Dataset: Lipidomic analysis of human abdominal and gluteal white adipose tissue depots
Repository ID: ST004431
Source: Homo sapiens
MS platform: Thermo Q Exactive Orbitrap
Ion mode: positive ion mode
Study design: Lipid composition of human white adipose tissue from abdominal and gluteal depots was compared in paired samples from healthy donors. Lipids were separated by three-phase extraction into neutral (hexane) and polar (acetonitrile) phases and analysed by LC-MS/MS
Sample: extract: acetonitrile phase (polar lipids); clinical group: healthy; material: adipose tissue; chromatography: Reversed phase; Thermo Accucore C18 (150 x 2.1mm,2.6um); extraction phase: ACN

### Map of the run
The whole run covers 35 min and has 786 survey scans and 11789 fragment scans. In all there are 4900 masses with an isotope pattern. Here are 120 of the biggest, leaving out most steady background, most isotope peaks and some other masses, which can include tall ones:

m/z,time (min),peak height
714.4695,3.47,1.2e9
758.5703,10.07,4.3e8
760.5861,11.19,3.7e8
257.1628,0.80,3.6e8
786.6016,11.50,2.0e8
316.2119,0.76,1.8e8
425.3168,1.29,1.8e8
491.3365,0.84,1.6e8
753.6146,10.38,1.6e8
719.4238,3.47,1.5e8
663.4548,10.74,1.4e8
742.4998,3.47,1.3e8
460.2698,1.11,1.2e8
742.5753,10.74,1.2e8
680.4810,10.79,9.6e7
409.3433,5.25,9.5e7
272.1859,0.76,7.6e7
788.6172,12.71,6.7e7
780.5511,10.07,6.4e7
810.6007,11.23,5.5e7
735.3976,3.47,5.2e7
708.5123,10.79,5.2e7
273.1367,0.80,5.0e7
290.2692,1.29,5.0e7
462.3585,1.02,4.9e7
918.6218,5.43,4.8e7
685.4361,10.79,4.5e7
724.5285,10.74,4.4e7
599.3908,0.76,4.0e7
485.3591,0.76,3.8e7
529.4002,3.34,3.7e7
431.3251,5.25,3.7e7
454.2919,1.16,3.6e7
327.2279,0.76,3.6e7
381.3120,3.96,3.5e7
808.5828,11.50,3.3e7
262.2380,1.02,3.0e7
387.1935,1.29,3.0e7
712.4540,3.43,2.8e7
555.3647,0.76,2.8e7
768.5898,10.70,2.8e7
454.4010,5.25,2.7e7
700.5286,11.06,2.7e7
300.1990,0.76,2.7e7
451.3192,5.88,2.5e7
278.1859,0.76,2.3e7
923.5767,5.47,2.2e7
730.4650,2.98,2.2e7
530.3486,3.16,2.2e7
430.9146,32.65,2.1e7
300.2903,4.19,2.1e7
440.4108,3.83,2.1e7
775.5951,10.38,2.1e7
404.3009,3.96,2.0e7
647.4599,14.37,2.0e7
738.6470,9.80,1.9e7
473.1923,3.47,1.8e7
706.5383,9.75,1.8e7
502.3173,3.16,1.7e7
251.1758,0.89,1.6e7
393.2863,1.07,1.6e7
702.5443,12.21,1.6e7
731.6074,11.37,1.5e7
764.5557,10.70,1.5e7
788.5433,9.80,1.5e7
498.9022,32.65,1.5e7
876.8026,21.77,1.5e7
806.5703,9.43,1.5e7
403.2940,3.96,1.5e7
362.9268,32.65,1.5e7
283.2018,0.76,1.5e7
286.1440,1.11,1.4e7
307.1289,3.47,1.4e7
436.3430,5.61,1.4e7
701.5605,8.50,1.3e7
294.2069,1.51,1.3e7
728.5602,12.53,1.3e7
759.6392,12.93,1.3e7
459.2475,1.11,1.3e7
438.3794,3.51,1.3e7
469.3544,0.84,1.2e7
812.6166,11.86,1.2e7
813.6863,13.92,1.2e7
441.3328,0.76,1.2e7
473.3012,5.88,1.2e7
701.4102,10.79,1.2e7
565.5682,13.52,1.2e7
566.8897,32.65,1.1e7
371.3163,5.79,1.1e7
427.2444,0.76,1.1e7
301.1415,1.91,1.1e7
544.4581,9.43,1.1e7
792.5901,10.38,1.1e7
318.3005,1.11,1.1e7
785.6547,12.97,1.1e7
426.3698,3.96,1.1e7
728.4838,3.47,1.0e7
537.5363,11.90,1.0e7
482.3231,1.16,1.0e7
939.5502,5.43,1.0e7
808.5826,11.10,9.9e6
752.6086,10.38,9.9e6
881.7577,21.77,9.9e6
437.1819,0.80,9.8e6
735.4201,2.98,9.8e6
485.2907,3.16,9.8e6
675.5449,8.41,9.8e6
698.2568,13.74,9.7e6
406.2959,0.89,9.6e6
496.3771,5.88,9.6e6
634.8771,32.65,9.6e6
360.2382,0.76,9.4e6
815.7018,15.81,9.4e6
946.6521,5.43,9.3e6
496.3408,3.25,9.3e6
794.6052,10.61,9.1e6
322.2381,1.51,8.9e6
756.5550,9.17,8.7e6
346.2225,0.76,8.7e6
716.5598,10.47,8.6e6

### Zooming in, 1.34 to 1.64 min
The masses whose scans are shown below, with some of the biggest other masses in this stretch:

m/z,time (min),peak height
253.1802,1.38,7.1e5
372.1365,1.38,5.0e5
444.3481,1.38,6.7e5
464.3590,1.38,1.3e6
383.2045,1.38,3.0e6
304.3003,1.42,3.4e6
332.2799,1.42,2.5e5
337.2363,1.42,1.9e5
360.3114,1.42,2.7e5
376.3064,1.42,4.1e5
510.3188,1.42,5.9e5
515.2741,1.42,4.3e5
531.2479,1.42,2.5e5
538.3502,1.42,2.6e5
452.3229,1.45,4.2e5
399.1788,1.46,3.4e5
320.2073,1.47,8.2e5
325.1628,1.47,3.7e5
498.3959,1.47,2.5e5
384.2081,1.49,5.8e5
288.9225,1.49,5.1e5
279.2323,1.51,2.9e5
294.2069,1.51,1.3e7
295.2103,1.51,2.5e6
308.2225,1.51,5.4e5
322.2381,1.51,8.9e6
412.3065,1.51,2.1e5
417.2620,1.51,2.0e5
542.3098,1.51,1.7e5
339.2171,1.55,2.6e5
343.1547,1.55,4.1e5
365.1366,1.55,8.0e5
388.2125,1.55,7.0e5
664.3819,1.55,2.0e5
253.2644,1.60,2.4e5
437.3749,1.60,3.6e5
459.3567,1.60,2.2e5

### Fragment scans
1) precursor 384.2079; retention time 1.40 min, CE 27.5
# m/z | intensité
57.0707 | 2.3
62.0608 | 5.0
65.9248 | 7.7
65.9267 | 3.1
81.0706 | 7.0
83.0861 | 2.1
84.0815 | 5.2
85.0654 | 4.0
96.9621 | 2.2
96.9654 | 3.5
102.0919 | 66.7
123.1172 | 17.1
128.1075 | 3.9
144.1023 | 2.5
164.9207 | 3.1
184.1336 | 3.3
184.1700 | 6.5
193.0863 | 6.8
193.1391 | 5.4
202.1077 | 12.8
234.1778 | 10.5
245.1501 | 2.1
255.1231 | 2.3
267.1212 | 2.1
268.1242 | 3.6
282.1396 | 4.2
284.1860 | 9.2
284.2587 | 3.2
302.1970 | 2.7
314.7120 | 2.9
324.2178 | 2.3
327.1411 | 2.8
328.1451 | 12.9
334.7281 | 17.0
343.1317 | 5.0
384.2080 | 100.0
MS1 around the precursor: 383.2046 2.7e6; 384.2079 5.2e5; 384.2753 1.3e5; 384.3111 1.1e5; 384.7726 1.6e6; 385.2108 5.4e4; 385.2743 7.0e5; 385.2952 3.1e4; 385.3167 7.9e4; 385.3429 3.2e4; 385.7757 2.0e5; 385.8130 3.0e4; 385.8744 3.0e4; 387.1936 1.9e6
Ion formula C18H32NaO7+; adduct and structure open. What was isolated is the M+1 isotope of that ion.

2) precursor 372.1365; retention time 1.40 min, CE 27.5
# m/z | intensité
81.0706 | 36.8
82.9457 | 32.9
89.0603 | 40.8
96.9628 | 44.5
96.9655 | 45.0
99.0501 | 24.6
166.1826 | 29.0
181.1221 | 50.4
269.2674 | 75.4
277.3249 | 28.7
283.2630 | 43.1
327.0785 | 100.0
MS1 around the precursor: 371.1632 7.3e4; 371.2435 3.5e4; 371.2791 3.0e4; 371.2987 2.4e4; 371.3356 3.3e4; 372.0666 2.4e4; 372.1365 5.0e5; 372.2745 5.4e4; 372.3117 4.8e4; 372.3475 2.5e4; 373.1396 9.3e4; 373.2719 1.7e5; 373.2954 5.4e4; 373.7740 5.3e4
Precursor loses C2H7N to 327.0785. Small ions: 89.0603 C4H9O2+, 81.0706 C6H9+. Formula: undetermined. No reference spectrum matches.

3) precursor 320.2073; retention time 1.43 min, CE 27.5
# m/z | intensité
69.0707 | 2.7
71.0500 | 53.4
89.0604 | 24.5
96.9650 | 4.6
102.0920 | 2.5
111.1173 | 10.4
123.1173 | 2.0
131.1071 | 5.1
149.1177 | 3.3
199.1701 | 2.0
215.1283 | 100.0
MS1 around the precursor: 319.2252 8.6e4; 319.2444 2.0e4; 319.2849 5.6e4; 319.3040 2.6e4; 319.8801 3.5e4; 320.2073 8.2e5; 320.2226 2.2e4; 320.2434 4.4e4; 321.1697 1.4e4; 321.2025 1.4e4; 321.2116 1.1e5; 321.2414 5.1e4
Likely Tributyrin (C4:0), CCCC(=O)OCC(COC(=O)CCC)OC(=O)CCC (C15H26O6, [M+NH4]+).
Fragment ions:
- 215.1283 C11H19O4+
- 131.1071 C7H15O2+
- 111.1173 C8H15+
- 89.0604 C4H9O2+
- 71.0500 C4H7O+
Possible structures for C15H26O6 [M+NH4]+ (probability):
- Tributyrin (C4:0), CCCC(=O)OCC(COC(=O)CCC)OC(=O)CCC (0.80)
- 2,3-bis(2-methylpropanoyloxy)propyl 2-methylpropanoate, CC(C)C(=O)OCC(COC(=O)C(C)C)OC(=O)C(C)C (0.04)
- other (0.16)

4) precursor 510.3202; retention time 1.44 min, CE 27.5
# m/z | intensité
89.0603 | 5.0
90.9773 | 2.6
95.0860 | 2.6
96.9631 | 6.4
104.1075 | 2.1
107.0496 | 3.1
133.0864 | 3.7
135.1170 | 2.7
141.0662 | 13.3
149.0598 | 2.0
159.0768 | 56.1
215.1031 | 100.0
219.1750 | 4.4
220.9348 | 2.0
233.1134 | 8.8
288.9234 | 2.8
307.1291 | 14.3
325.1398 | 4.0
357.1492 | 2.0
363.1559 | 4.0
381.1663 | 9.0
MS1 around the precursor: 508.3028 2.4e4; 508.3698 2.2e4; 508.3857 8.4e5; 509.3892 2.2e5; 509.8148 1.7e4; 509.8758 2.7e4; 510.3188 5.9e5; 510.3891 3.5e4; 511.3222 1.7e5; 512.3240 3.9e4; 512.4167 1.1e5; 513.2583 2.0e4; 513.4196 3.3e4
Ion C26H44N3O7+, likely [M+NH4]+ of C26H40N2O7; structure open.
Fragment ions:
- 381.1663 C18H25N2O7+
- 325.1398 C15H21N2O6+
- 233.1134 C9H17N2O5+
- 219.1750 C15H23O+
- 215.1031 C9H15N2O4+
- 159.0768 C6H11N2O3+
- 141.0662 C6H9N2O2+
Possible structures for C26H40N2O7 [M+NH4]+ (probability):
- CCC(=O)OCCNC(=O)C(=O)NCCOC(=O)CCc1cc(C(C)(C)C)c(O)c(C(C)(C)C)c1 (in silico) (0.15)
- other (0.85)

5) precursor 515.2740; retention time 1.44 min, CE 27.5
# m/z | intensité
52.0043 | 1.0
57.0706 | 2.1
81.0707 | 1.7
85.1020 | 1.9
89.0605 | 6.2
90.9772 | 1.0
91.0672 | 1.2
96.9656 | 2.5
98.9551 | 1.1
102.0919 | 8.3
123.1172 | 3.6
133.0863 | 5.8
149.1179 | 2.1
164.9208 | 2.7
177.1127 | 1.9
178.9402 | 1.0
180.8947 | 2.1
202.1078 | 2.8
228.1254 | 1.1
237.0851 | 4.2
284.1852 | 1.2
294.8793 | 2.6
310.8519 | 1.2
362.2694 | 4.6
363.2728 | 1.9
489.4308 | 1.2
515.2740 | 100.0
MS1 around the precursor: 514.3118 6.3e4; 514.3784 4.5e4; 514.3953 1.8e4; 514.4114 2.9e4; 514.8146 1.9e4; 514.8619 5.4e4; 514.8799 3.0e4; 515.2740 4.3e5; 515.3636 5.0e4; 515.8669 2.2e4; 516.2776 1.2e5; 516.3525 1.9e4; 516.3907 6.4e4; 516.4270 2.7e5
Comes out with scan 4, and together they fit one molecule, C26H40N2O7, as [M+NH4]+ there and [M+Na]+ here. The ion is then C26H40N2NaO7+.
Fragment ions:
- 515.2740 precursor
- 362.2694 C22H36NO3+
- 284.1852 C13H27NNaO4+
- 237.0851 C9H14N2NaO4+
- 202.1078 C9H16NO4+
- 149.1179 C7H17O3+
- 123.1172 C9H15+
- 102.0919 C5H12NO+
- 85.1020 C6H13+
- 81.0707 C6H9+
- 57.0706 C4H9+

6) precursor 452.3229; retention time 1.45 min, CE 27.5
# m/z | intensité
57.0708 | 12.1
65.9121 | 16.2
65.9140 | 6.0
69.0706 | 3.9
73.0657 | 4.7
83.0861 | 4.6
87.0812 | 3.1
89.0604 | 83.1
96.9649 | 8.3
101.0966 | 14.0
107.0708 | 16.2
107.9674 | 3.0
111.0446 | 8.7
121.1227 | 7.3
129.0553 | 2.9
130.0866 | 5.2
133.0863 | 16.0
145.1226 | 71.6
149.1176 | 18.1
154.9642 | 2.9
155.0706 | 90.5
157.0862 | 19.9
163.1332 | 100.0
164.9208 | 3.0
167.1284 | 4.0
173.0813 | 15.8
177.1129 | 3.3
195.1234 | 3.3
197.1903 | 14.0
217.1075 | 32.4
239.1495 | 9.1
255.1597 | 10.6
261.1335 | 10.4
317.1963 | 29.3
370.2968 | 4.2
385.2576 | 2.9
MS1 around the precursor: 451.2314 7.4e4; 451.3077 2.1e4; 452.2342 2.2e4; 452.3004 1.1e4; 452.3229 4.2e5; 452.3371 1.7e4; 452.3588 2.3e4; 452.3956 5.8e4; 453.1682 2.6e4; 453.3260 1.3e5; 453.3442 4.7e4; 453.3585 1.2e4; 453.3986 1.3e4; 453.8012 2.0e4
Likely Bis[2-(2-butoxyethoxy)ethyl] hexandioate, CCCCOCCOCCOC(=O)CCCCC(=O)OCCOCCOCCCC (C22H42O8, [M+NH4]+).
Fragment ions:
- 370.2968 C21H40NO4+
- 239.1495 C10H23O6+
- 217.1075 C10H17O5+
- 197.1903 C13H25O+
- 173.0813 C8H13O4+
- 163.1332 C8H19O3+
- 157.0862 C8H13O3+
- 155.0706 C8H11O3+
- 149.1176 C7H17O3+
- 145.1226 C8H17O2+
- 133.0863 C6H13O3+
- 111.0446 C6H7O2+
- 107.0708 C4H11O3+
- 101.0966 C6H13O+
- 89.0604 C4H9O2+
- 83.0861 C6H11+
- 73.0657 C4H9O+
- 57.0708 C4H9+
Possible structures for C22H42O8 [M+NH4]+ (probability):
- Bis[2-(2-butoxyethoxy)ethyl] hexandioate, CCCCOCCOCCOC(=O)CCCCC(=O)OCCOCCOCCCC (0.71)
- other (0.29)

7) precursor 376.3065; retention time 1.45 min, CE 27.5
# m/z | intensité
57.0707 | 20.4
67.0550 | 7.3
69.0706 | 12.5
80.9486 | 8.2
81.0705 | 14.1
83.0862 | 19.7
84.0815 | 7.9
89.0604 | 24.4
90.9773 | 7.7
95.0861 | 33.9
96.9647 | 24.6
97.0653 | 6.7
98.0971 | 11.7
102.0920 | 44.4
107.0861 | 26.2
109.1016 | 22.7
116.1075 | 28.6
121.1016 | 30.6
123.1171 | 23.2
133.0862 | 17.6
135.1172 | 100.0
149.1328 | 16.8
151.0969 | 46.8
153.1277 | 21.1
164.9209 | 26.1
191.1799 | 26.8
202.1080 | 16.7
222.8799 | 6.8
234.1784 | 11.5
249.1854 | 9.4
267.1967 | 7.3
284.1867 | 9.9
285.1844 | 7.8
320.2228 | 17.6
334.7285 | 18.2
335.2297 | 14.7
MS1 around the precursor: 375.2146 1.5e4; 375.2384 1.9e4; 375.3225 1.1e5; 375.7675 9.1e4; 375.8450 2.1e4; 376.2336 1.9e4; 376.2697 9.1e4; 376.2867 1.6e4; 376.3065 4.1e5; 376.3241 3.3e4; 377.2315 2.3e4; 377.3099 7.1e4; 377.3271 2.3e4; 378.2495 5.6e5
Best ion formula, uncertain: C20H42NO5+.
Fragment ions:
- 202.1080 C9H16NO4+
- 191.1799 C14H23+
- 153.1277 C10H17O+
- 151.0969 C6H15O4+
- 149.1328 C11H17+
- 135.1172 C10H15+
- 123.1171 C9H15+
- 121.1016 C9H13+
- 109.1016 C8H13+
- 107.0861 C8H11+
- 97.0653 C6H9O+
- 95.0861 C7H11+
- 83.0862 C6H11+
- 81.0705 C6H9+
- 69.0706 C5H9+
- 67.0550 C5H7+
- 57.0707 C4H9+

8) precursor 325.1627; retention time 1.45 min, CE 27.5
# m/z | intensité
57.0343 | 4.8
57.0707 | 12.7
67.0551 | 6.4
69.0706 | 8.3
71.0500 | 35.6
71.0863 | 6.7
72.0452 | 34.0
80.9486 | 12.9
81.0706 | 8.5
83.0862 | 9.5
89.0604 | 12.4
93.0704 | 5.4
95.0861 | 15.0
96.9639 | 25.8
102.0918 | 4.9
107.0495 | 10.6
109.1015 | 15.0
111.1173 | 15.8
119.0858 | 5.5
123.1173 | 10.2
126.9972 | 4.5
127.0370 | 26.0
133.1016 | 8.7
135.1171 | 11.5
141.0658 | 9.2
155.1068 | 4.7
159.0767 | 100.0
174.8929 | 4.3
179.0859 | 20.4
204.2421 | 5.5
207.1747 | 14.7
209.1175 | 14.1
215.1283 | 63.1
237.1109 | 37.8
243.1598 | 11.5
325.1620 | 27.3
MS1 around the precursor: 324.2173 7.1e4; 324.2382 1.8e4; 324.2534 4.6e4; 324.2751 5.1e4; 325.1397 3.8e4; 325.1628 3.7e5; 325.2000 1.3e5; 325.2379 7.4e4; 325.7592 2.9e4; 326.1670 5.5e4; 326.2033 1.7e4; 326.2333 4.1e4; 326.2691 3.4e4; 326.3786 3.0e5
Appears at about the same time as scan 3, and together they fit one molecule, C15H26O6, as [M+NH4]+ there and [M+Na]+ here. That would make the ion C15H26NaO6+.
Fragment ions:
- 325.1620 precursor
- 243.1598 C13H23O4+ loss of C2H3NaO2
- 237.1109 C11H18NaO4+ loss of C4H8O2
- 215.1283 C11H19O4+
- 209.1175 C12H17O3+
- 207.1747 C14H23O+
- 155.1068 C9H15O2+
- 135.1171 C10H15+
- 133.1016 C10H13+
- 127.0370 C4H8NaO3+
- 123.1173 C9H15+
- 119.0858 C9H11+
- 111.1173 C8H15+
- 109.1015 C8H13+
- 107.0495 C7H7O+
- 95.0861 C7H11+
- 93.0704 C7H9+
- 89.0604 C4H9O2+
- 83.0862 C6H11+
- 81.0706 C6H9+
- 71.0863 C5H11+
- 71.0500 C4H7O+
- 69.0706 C5H9+
- 67.0551 C5H7+
- 57.0707 C4H9+
- 57.0343 C3H5O+

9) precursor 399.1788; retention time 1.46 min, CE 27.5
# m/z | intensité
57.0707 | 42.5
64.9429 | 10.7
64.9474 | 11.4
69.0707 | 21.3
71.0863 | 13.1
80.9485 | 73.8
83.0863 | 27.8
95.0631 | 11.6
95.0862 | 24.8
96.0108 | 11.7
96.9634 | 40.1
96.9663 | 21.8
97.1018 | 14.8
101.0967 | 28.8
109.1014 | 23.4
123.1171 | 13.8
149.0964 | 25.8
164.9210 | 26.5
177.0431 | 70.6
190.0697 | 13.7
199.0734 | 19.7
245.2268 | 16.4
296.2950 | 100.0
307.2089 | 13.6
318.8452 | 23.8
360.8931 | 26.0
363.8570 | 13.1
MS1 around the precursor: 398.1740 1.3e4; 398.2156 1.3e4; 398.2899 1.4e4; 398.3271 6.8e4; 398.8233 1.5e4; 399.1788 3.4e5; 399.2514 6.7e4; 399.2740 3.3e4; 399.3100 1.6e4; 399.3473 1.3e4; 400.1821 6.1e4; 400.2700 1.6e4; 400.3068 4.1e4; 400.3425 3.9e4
Ion formula C18H32KO7+; adduct and structure open. This ion alone may not settle the call. Some main peaks are unassigned, so the spectrum may be mixed.

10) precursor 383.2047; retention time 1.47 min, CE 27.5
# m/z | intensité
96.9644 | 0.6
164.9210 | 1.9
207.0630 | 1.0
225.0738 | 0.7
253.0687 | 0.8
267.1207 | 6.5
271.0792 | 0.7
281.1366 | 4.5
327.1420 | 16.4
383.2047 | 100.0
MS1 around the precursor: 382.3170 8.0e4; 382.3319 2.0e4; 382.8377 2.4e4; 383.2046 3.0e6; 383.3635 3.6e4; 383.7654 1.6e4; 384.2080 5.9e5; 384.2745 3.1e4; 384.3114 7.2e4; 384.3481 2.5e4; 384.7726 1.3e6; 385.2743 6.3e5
Likely Tributyl citrate, CCCCOC(=O)CC(O)(CC(=O)OCCCC)C(=O)OCCCC (C18H32O7, [M+Na]+). Likely class: Carboxylic acids and derivatives.
Fragment ions:
- 383.2047 precursor
- 327.1420 C14H24NaO7+ loss of C4H8
- 281.1366 C13H22NaO5+
- 271.0792 C10H16NaO7+
- 267.1207 C12H20NaO5+
- 253.0687 C10H14NaO6+
- 225.0738 C9H14NaO5+
- 207.0630 C9H12NaO4+
Possible structures for C18H32O7 [M+Na]+ (probability):
- Tributyl citrate, CCCCOC(=O)CC(O)(CC(=O)OCCCC)C(=O)OCCCC (0.89)
- tris(2-methylpropyl) 2-hydroxypropane-1,2,3-tricarboxylate, CC(C)COC(=O)CC(O)(CC(=O)OCC(C)C)C(=O)OCC(C)C (0.06)
- other (0.05)

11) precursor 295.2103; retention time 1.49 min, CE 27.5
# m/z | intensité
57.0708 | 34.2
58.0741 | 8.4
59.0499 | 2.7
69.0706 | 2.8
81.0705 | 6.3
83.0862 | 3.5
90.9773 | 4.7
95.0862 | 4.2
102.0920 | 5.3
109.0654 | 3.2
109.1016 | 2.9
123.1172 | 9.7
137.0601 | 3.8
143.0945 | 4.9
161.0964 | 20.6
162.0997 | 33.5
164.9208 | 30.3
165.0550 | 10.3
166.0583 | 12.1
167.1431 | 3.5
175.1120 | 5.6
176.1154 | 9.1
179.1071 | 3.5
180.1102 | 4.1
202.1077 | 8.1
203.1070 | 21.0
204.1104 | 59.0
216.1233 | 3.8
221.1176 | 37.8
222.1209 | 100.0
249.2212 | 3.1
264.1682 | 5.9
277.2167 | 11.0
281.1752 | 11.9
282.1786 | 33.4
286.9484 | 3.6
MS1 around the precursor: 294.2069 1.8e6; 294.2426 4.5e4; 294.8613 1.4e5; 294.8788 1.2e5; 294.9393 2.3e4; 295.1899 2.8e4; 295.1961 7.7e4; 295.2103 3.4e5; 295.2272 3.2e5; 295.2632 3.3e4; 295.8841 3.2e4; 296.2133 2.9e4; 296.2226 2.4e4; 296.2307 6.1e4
Ion formula C17H28NO3+; adduct and structure open. What was isolated is the M+1 isotope of that ion. The spectrum may be mixed.

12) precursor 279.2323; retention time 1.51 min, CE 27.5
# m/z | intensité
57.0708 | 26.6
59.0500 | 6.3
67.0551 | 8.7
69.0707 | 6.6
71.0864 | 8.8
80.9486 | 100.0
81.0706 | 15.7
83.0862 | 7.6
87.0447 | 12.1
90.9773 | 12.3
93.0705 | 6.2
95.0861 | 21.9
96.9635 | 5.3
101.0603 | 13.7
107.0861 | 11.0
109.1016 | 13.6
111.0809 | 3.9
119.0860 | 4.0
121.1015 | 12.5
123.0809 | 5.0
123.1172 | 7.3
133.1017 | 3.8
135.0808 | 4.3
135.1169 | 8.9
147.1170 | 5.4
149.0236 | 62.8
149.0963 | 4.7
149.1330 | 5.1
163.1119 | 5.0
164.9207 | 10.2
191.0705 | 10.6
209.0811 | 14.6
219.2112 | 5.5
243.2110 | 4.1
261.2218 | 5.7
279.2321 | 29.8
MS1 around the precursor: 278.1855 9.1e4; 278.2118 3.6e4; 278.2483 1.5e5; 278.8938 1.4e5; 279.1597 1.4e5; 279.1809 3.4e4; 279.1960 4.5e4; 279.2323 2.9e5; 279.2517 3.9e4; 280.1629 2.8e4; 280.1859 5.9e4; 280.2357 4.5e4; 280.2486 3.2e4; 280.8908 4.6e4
Best ion formula, uncertain: C18H31O2+. A better scan would help confirm this. Some main peaks are unassigned, so the spectrum may be mixed. The spectrum may be mixed.

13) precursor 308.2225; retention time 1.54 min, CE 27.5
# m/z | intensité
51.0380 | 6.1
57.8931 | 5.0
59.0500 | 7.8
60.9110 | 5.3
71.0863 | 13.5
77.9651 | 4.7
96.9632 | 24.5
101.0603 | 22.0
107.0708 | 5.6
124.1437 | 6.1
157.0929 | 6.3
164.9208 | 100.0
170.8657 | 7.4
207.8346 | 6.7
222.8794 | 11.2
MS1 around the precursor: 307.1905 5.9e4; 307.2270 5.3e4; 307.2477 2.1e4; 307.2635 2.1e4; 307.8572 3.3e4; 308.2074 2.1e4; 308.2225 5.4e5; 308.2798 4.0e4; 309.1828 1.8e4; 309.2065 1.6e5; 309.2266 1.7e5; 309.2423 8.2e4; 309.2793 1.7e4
Ion formula C18H30NO3+; adduct and structure open. This ion alone may not settle the call. Some main peaks are unassigned, so the spectrum may be mixed.

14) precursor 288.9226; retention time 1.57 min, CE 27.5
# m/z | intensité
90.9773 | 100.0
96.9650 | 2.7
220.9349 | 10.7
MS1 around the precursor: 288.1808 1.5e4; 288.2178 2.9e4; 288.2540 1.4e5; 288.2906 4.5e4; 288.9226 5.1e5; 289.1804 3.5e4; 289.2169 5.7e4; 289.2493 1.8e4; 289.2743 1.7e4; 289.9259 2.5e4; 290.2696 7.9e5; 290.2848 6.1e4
Likely inorganic or metal-containing ion. A better scan would help confirm this.

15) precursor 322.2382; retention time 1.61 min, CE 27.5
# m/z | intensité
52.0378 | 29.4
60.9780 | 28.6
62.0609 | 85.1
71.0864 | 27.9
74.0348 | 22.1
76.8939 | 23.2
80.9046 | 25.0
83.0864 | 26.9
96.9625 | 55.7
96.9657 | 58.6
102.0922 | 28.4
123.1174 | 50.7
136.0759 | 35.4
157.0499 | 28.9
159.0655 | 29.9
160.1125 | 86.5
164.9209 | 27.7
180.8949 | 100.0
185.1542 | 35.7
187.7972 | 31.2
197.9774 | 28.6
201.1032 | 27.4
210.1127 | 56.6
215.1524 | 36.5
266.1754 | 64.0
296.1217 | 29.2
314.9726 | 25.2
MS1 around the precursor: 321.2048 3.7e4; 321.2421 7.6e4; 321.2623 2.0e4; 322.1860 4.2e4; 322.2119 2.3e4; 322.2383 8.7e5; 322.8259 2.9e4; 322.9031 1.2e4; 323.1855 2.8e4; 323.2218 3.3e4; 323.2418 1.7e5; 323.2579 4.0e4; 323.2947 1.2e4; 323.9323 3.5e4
Best ion formula, uncertain: C19H32NO3+.

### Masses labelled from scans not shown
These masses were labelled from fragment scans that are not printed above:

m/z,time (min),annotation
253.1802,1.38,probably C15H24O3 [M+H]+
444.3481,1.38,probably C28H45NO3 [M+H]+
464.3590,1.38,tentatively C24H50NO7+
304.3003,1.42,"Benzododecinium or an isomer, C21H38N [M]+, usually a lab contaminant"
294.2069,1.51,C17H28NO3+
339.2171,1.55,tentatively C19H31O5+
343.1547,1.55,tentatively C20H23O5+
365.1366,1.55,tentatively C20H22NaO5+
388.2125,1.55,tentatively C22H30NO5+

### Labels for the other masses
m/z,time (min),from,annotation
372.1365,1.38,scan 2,unknown
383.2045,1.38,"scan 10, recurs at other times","likely Tributyl citrate, C18H32O7 [M+Na]+, usually a lab contaminant (perhaps background, or a peak's tail)"
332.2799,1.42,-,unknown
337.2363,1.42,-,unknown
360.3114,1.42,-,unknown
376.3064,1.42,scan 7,tentatively C20H42NO5+
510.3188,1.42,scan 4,probably C26H40N2O7 [M+NH4]+
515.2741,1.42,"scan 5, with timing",probably [M+Na]+ of the molecule that gives 510.3188 (C26H40N2O7)
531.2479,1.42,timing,probably [M+K]+ of the molecule that gives 510.3188 (C26H40N2O7)
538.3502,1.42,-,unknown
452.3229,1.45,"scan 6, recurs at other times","likely Bis[2-(2-butoxyethoxy)ethyl] hexandioate, C22H42O8 [M+NH4]+, usually a lab contaminant (perhaps background, or a peak's tail)"
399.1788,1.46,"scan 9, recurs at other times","probably C18H32KO7+ (the spectrum may be mixed) (perhaps background, or a peak's tail)"
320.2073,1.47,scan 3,"likely Tributyrin (C4:0), C15H26O6 [M+NH4]+"
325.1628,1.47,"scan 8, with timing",probably [M+Na]+ of the molecule that gives 320.2073 (likely Tributyrin (C4:0))
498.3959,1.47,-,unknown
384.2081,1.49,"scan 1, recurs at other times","perhaps an isotope peak of C18H32NaO7+ (perhaps background, or a peak's tail)"
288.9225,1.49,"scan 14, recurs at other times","probably an inorganic or metal-containing ion (perhaps background, or a peak's tail)"
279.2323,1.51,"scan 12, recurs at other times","tentatively C18H31O2+ (the spectrum may be mixed) (perhaps background, or a peak's tail)"
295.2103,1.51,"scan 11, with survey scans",probably an isotope peak of 294.2069
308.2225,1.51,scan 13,probably C18H30NO3+ (the spectrum may be mixed)
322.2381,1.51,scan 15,tentatively C19H32NO3+
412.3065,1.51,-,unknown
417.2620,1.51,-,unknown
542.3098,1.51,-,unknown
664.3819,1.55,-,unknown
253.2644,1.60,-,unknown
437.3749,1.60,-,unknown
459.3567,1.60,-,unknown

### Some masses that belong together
- At 1.42 min, 3 masses probably come from one molecule, C26H40N2O7: 510.3188 [M+NH4]+, 515.2741 [M+Na]+ and 531.2479 [M+K]+.
- At 1.47 min, 2 masses probably come from one molecule, likely Tributyrin (C4:0) (C15H26O6): 320.2073 [M+NH4]+ and 325.1628 [M+Na]+.